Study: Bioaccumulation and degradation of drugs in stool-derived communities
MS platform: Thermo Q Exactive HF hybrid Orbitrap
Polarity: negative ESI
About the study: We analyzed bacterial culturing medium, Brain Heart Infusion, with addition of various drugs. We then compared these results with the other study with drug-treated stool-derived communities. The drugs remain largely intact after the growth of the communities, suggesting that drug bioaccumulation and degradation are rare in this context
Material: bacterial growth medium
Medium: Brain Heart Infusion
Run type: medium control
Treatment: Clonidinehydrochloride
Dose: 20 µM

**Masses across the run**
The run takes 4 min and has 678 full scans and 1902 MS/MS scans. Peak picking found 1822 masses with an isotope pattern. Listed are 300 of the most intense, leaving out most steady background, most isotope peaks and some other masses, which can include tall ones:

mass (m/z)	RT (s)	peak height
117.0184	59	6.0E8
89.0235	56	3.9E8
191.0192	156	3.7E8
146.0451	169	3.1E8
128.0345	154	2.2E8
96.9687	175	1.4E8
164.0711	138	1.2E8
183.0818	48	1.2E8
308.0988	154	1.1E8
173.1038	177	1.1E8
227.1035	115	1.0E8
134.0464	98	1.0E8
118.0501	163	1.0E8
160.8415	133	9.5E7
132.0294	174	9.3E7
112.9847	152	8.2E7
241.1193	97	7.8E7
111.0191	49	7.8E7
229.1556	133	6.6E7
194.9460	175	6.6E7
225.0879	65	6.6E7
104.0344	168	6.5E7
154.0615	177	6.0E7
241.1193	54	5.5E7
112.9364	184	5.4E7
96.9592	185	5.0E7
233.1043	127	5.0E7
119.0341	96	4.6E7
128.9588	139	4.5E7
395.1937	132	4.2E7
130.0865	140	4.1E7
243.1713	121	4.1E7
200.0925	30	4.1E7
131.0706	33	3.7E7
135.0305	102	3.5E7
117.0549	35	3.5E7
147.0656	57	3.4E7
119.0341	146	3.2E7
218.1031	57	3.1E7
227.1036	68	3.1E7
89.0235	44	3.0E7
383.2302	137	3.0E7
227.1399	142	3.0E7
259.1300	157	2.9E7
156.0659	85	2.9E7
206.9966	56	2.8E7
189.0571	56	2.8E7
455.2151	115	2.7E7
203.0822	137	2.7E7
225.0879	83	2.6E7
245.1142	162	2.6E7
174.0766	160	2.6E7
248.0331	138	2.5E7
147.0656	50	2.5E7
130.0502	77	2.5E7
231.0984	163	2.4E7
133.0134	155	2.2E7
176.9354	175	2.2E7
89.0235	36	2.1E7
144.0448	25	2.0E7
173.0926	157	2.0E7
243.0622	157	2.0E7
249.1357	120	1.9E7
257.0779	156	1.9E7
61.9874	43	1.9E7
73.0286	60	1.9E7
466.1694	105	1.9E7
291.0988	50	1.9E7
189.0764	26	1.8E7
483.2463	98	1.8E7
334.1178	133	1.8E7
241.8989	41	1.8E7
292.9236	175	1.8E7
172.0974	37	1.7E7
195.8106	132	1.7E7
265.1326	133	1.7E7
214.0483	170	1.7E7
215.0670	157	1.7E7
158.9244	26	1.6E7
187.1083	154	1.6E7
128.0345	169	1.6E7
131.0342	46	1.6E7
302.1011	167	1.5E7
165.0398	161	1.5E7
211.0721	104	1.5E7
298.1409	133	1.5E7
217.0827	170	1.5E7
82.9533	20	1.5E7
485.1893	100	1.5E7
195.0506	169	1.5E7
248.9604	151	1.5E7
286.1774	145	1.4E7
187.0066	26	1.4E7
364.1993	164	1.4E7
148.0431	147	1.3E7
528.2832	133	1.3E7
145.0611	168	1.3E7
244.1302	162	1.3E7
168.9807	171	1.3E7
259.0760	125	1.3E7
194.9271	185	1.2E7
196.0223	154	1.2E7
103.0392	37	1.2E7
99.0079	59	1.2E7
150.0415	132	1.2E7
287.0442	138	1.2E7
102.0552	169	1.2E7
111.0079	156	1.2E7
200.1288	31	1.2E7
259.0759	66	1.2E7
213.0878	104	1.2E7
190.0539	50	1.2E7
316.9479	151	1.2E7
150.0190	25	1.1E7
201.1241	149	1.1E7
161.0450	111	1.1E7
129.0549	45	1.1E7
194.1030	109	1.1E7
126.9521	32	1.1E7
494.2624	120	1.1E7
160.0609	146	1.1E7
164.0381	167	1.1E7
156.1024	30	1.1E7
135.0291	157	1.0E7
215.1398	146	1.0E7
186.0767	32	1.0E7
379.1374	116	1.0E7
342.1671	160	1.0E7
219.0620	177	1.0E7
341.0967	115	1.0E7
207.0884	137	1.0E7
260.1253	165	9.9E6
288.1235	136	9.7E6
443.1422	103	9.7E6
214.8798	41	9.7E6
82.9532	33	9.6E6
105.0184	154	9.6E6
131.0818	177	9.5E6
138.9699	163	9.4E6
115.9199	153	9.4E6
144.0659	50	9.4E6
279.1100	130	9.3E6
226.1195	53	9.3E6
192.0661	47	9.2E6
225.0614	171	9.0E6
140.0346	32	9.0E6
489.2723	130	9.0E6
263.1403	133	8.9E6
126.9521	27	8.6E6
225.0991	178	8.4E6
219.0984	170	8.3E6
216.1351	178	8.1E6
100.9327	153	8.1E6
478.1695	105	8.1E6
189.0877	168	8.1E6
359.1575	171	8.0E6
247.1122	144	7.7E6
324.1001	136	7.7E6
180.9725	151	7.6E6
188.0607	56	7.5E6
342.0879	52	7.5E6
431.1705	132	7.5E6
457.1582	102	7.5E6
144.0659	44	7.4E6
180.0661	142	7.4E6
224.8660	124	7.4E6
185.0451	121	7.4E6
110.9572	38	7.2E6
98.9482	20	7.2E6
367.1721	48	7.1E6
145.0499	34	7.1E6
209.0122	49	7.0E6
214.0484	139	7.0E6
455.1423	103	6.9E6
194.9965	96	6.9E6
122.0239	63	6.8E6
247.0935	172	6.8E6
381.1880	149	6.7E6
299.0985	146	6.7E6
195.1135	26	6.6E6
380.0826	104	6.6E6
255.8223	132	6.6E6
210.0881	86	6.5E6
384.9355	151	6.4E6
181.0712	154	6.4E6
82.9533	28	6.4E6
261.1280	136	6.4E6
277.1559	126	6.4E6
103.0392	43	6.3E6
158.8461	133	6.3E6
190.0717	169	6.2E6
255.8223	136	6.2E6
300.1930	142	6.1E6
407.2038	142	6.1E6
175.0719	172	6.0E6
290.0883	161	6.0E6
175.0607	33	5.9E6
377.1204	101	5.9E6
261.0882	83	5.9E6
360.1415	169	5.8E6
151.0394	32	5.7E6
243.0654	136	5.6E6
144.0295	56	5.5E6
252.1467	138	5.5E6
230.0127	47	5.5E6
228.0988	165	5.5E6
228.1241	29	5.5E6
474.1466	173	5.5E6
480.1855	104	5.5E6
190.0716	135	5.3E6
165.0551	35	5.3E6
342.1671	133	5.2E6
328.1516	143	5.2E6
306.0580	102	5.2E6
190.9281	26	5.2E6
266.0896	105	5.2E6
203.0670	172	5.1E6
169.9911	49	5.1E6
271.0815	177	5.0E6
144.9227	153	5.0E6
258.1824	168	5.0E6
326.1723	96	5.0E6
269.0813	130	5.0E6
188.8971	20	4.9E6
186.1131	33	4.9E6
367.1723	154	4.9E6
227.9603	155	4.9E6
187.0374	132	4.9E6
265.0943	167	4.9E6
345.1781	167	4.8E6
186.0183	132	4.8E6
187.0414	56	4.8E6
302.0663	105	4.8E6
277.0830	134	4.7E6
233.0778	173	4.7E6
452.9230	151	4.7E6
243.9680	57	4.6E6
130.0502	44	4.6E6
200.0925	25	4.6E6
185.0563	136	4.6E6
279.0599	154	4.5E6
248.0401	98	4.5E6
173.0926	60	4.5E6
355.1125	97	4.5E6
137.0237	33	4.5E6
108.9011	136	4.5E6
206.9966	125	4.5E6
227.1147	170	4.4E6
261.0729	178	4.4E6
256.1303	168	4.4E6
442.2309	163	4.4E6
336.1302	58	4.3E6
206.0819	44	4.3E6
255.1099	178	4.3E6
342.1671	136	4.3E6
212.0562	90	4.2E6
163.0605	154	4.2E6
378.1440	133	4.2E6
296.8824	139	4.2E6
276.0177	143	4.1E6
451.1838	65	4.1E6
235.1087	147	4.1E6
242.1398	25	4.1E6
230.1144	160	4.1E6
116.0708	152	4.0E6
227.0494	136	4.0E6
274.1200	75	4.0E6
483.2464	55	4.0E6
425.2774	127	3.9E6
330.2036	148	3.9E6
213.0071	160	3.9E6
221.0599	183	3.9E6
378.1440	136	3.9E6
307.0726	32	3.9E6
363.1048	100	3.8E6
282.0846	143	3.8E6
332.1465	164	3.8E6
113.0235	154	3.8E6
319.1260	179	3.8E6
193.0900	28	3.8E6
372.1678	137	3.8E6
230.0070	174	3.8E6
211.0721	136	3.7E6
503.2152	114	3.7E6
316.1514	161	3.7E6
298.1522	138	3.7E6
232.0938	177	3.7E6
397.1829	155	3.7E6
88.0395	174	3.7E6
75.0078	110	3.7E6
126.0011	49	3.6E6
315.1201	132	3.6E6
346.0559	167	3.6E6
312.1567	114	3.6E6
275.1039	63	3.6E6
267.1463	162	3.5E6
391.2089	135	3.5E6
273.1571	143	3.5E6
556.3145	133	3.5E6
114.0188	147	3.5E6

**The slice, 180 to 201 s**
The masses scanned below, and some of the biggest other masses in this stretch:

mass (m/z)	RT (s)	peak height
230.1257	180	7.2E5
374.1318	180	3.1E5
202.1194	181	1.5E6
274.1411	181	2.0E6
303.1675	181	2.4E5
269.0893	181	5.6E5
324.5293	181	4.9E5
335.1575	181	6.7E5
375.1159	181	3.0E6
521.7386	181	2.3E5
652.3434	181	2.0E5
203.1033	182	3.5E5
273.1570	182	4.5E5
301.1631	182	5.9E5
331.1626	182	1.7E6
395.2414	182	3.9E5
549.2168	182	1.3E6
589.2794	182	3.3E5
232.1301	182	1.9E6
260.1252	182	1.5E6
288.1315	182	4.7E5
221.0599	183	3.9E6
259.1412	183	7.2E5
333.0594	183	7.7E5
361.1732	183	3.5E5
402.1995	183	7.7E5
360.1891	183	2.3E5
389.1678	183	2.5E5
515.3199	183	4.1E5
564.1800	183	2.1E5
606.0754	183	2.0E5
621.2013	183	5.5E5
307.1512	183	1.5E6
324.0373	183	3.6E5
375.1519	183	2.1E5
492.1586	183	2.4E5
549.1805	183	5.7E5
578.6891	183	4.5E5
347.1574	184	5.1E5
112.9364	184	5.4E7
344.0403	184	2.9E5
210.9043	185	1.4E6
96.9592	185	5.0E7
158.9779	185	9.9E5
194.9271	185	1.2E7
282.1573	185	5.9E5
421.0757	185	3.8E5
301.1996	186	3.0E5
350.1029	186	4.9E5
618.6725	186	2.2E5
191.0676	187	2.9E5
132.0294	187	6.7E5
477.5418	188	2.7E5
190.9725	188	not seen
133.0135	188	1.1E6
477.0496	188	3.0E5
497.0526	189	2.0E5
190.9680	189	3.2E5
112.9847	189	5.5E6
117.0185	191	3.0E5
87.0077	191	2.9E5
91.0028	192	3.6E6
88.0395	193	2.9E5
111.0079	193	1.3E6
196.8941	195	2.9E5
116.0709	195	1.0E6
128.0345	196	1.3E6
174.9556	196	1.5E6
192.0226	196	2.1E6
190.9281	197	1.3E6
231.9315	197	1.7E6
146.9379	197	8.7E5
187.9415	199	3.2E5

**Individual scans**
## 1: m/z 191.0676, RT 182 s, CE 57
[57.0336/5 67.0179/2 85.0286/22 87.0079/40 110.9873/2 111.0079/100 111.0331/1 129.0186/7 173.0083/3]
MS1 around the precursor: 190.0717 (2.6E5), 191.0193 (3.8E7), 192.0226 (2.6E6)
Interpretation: Best ion formula, uncertain: C6H11N2O5-. (p = 0.80) The spectrum may be mixed.
Fragment ions: 129.0186 C5H5O4- | 111.0079 C5H3O3- | 87.0079 C3H3O3- | 85.0286 C4H5O2- | 57.0336 C3H5O-

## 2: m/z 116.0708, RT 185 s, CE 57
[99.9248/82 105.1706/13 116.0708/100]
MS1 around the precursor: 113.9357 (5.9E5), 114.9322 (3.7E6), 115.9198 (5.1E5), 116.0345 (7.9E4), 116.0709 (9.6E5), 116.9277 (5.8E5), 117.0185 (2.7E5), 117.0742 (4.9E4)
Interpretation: Best ion formula, uncertain: C5H10NO2-. This scan alone may not settle the call.

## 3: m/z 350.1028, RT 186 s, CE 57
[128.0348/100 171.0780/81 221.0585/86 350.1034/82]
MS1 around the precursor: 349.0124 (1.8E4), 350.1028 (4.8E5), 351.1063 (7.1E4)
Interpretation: Best ion formula, uncertain: C20H16NO5-. This scan alone may not settle the call. (p = 0.80).
Fragment ions: 350.1034 C20H16NO5- (precursor) | 221.0585 C15H9O2- | 128.0348 C5H6NO3-

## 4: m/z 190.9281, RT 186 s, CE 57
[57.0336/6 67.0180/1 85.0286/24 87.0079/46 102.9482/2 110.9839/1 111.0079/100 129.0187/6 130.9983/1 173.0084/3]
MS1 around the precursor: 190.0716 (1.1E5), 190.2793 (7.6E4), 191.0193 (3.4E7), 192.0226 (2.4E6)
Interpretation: Likely inorganic or metal-containing ion. This scan alone may not settle the call. (p = 0.78) The spectrum may be mixed.

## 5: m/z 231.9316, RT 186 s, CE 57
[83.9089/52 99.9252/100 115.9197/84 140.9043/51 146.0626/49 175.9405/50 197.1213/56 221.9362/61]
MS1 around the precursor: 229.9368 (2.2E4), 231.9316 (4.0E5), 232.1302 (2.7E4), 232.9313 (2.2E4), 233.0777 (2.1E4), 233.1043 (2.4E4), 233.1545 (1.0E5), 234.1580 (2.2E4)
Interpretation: Likely inorganic or metal-containing ion. (p = 0.65)

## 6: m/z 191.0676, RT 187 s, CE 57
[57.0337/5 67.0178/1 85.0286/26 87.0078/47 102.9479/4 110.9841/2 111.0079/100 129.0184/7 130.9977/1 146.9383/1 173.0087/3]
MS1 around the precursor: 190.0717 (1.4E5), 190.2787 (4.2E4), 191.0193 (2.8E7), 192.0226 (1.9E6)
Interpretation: Best ion formula, uncertain: C6H11N2O5-. (p = 0.80) The spectrum may be mixed.
Fragment ions: 129.0184 C5H5O4- | 111.0079 C5H3O3- | 87.0078 C3H3O3- | 85.0286 C4H5O2- | 57.0337 C3H5O-

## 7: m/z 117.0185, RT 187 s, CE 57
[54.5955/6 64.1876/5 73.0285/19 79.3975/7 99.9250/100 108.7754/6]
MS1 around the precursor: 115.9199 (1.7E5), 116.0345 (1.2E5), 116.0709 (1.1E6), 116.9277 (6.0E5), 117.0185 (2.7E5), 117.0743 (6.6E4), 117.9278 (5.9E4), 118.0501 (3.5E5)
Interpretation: Composition C4H5O4-; not identified further. The spectrum may be mixed.

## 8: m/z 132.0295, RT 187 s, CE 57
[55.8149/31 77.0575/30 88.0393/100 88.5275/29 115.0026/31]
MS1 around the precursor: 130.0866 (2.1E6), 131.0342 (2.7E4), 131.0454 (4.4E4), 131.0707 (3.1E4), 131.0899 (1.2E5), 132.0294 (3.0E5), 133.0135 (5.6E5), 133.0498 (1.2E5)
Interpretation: Tentatively Aspartic acid, NC(CC(=O)O)C(=O)O or a related isomer (C4H7NO4, [M-H]-). (p = 0.52).
Fragment ions: 115.0026 C4H3O4- | 88.0393 C3H6NO2-
Chance of each structure for C4H7NO4 [M-H]-: 0.48 Aspartic acid, NC(CC(=O)O)C(=O)O | 0.10 Iminodiacetic acid, O=C(O)CNCC(=O)O | 0.42 something else

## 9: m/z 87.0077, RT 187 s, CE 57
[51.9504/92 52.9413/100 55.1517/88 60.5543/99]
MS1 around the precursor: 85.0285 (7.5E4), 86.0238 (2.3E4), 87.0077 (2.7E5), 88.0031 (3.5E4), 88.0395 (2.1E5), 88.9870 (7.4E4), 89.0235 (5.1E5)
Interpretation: Best ion formula, uncertain: C3H3O3-. This ion alone may not settle the call. Much of the strong signal is not assigned to this ion.

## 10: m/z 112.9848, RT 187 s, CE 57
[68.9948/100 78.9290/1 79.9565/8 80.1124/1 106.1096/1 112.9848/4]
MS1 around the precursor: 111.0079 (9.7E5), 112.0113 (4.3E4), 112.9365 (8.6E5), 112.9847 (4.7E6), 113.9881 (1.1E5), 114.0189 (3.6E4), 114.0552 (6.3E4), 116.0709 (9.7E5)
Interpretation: Tentatively Trifluoroacetic acid, O=C(O)C(F)(F)F (C2HF3O2, [M-H]-). (p = 0.60).
Fragment ions: 112.9848 C2F3O2- (precursor) | 68.9948 CF3-
Chance of each structure for C2HF3O2 [M-H]-: 0.60 Trifluoroacetic acid, O=C(O)C(F)(F)F | 0.40 something else

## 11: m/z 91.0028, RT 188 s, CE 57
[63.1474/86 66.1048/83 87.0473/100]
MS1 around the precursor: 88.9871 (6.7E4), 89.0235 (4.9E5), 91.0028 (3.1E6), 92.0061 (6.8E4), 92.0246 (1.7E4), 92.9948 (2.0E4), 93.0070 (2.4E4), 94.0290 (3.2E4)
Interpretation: Best ion formula, uncertain: C2H3O4-. May be an in-source fragment. Much of the strong signal is not assigned to this ion.

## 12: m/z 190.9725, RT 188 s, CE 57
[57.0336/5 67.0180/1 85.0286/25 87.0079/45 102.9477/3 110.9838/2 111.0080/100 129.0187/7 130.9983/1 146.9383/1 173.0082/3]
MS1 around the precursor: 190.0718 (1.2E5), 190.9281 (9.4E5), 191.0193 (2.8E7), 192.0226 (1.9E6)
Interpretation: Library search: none. Formula: undetermined. The spectrum may be mixed.

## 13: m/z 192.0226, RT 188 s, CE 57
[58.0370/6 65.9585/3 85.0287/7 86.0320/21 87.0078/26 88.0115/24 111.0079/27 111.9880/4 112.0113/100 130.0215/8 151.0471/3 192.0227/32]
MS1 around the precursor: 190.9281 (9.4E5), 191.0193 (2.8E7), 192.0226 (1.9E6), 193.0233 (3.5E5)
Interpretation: Composition C6H7O7-; not identified further. The selected precursor is its M+1 isotope peak.

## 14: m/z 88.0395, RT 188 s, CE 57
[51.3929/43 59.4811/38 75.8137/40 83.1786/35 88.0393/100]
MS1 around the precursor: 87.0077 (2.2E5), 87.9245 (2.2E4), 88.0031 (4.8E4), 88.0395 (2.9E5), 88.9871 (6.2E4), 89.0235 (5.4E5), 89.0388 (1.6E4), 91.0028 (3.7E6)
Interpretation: Best ion formula, uncertain: C3H6NO2-. May be an in-source fragment. Much of the strong signal is not assigned to this ion.

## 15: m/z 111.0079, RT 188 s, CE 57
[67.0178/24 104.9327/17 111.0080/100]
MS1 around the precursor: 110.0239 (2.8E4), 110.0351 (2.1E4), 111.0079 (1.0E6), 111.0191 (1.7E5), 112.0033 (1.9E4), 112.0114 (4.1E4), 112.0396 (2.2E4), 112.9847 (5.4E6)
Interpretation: Likely formula C5H4O3 ([M-H]-, ion C5H3O3-). (p = 0.86).
Fragment ions: 111.0080 C5H3O3- (precursor) | 67.0178 C4H3O-
Chance of each structure for C5H4O3 [M-H]-: 0.07 3-Furoic acid, O=C(O)c1ccoc1 | 0.05 2-Furoic acid, O=C(O)c1ccco1 | 0.88 something else

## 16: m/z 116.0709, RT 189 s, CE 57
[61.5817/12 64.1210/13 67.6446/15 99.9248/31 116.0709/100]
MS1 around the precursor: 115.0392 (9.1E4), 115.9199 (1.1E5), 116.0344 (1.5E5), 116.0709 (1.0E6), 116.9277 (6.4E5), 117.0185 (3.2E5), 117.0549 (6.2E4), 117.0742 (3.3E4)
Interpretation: Composition C5H10NO2-; not identified further. This scan alone may not settle the call.

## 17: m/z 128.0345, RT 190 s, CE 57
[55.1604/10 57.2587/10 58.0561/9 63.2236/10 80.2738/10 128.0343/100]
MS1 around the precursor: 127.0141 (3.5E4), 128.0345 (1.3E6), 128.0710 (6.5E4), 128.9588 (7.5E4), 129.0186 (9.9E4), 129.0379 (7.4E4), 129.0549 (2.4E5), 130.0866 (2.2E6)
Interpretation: Best ion formula, uncertain: C5H6NO3-. This scan alone may not settle the call.

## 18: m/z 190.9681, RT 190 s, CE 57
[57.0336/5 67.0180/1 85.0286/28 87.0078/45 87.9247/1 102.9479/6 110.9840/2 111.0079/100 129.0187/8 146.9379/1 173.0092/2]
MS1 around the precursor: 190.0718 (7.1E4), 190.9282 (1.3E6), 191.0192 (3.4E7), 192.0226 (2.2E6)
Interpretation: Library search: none. Formula: undetermined. The spectrum may be mixed.

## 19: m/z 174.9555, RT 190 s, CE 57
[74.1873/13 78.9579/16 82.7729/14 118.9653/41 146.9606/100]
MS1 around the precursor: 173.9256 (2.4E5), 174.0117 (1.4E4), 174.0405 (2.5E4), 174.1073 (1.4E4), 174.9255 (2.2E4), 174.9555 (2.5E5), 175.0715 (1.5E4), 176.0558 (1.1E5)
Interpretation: Likely inorganic or metal-containing ion. This scan alone may not settle the call. (p = 0.78)

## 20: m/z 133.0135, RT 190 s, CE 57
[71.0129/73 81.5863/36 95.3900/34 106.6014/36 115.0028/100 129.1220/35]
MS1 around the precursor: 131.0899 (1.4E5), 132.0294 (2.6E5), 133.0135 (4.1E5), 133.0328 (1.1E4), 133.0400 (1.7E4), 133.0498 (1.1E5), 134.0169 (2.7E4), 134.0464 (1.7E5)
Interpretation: Composition C4H5O5-; not identified further. (p = 0.92).
Fragment ions: 115.0028 C4H3O4- | 71.0129 C3H3O2-

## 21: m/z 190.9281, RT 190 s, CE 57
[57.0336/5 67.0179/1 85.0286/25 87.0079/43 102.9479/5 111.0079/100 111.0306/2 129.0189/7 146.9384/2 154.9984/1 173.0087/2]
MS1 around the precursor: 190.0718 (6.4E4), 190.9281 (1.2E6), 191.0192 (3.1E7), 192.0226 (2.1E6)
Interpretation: Likely inorganic or metal-containing ion. This scan alone may not settle the call. (p = 0.78) The spectrum may be mixed.

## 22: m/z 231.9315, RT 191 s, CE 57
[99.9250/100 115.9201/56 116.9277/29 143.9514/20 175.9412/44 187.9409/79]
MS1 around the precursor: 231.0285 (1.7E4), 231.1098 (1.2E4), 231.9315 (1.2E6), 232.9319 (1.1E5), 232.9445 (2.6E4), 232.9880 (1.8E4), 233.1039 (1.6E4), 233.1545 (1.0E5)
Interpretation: Likely inorganic or metal-containing ion. (p = 0.80)

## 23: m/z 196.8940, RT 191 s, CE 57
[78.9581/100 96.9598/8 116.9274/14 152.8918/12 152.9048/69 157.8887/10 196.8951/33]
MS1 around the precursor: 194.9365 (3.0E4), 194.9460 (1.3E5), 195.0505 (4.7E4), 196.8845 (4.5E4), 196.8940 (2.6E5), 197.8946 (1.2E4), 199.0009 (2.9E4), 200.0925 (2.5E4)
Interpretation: Likely inorganic or metal-containing ion. This scan alone may not settle the call. (p = 0.78)

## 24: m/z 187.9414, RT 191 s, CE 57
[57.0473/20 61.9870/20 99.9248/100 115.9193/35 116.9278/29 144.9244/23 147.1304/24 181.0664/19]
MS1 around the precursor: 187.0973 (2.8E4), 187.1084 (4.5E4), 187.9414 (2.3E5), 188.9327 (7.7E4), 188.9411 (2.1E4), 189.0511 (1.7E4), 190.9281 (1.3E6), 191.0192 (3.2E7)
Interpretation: Likely inorganic or metal-containing ion. (p = 0.80)

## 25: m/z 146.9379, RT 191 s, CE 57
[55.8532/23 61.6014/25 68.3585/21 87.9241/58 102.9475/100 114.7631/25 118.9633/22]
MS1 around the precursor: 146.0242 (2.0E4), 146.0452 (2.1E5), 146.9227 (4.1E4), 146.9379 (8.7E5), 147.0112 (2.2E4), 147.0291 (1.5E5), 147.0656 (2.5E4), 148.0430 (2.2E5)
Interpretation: Reads as iron adduct ion (FeC2H3O4-). (p = 0.96)

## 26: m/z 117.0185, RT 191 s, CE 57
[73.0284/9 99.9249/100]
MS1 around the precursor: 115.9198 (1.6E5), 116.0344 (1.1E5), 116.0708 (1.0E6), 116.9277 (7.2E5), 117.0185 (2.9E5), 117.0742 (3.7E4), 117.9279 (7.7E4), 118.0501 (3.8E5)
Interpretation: Composition C4H5O4-; not identified further. The spectrum may be mixed.

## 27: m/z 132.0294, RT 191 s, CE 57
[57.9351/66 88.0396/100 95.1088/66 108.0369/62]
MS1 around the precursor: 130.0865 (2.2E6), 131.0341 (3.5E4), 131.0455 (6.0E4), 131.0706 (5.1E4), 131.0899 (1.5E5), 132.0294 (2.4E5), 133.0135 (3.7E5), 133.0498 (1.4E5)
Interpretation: Likely formula C4H7NO4 ([M-H]-, ion C4H6NO4-). Much of the strong signal is not assigned to this ion.

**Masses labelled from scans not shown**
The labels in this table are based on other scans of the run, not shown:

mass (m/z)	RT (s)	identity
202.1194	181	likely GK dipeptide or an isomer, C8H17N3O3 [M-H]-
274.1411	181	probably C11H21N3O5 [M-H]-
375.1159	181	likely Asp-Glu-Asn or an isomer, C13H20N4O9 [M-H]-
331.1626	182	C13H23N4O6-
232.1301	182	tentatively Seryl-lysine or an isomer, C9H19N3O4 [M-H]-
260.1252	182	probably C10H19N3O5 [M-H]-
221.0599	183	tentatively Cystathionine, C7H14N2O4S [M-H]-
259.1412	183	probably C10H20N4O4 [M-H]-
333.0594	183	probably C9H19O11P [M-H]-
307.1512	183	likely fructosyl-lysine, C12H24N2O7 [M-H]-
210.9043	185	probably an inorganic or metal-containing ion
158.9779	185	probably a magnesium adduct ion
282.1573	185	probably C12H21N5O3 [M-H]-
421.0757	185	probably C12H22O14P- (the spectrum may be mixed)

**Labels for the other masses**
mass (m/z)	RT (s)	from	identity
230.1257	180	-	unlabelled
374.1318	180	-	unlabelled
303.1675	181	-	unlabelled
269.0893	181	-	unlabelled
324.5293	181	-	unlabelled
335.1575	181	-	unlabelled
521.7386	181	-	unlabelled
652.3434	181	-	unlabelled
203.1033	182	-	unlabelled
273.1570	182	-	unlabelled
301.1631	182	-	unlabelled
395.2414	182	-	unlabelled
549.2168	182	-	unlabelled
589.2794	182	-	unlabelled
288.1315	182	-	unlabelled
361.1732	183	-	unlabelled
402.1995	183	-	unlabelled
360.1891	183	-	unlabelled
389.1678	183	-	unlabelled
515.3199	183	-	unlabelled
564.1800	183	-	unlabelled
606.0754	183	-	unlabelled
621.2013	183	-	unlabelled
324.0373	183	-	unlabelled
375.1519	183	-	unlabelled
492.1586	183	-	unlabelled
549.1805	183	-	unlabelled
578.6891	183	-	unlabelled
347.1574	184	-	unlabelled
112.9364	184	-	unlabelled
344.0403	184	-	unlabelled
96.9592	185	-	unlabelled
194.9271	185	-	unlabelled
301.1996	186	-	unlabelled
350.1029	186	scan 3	tentatively C20H16NO5-
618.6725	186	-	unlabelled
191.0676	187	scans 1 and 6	tentatively C6H11N2O5- (the spectrum may be mixed)
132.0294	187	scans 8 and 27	tentatively Aspartic acid or an isomer, C4H7NO4 [M-H]-
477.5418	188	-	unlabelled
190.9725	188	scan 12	unlabelled
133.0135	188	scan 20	C4H5O5-
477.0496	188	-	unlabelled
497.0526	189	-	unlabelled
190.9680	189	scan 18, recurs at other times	unlabelled (perhaps background, or a peak's tail)
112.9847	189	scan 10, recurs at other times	tentatively Trifluoroacetic acid, C2HF3O2 [M-H]-, usually a lab contaminant (perhaps background, or a peak's tail)
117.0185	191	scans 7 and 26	probably C4H5O4- (the spectrum may be mixed)
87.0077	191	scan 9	tentatively C3H3O3- (the spectrum may be mixed)
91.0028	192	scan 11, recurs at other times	tentatively C2H3O4- (the spectrum may be mixed) (perhaps background, or a peak's tail)
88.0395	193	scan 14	tentatively C3H6NO2- (the spectrum may be mixed)
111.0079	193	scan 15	probably C5H4O3 [M-H]-
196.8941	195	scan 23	probably an inorganic or metal-containing ion
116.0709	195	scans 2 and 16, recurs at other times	tentatively C5H10NO2- (perhaps background, or a peak's tail)
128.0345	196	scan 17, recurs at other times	tentatively C5H6NO3- (perhaps background, or a peak's tail)
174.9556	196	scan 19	probably an inorganic or metal-containing ion
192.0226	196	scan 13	perhaps an isotope peak of C6H7O7-
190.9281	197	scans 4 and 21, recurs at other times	probably an inorganic or metal-containing ion (perhaps background, or a peak's tail)
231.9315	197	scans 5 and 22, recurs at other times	probably an inorganic or metal-containing ion (perhaps background, or a peak's tail)
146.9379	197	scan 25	probably an iron adduct ion
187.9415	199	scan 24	probably an inorganic or metal-containing ion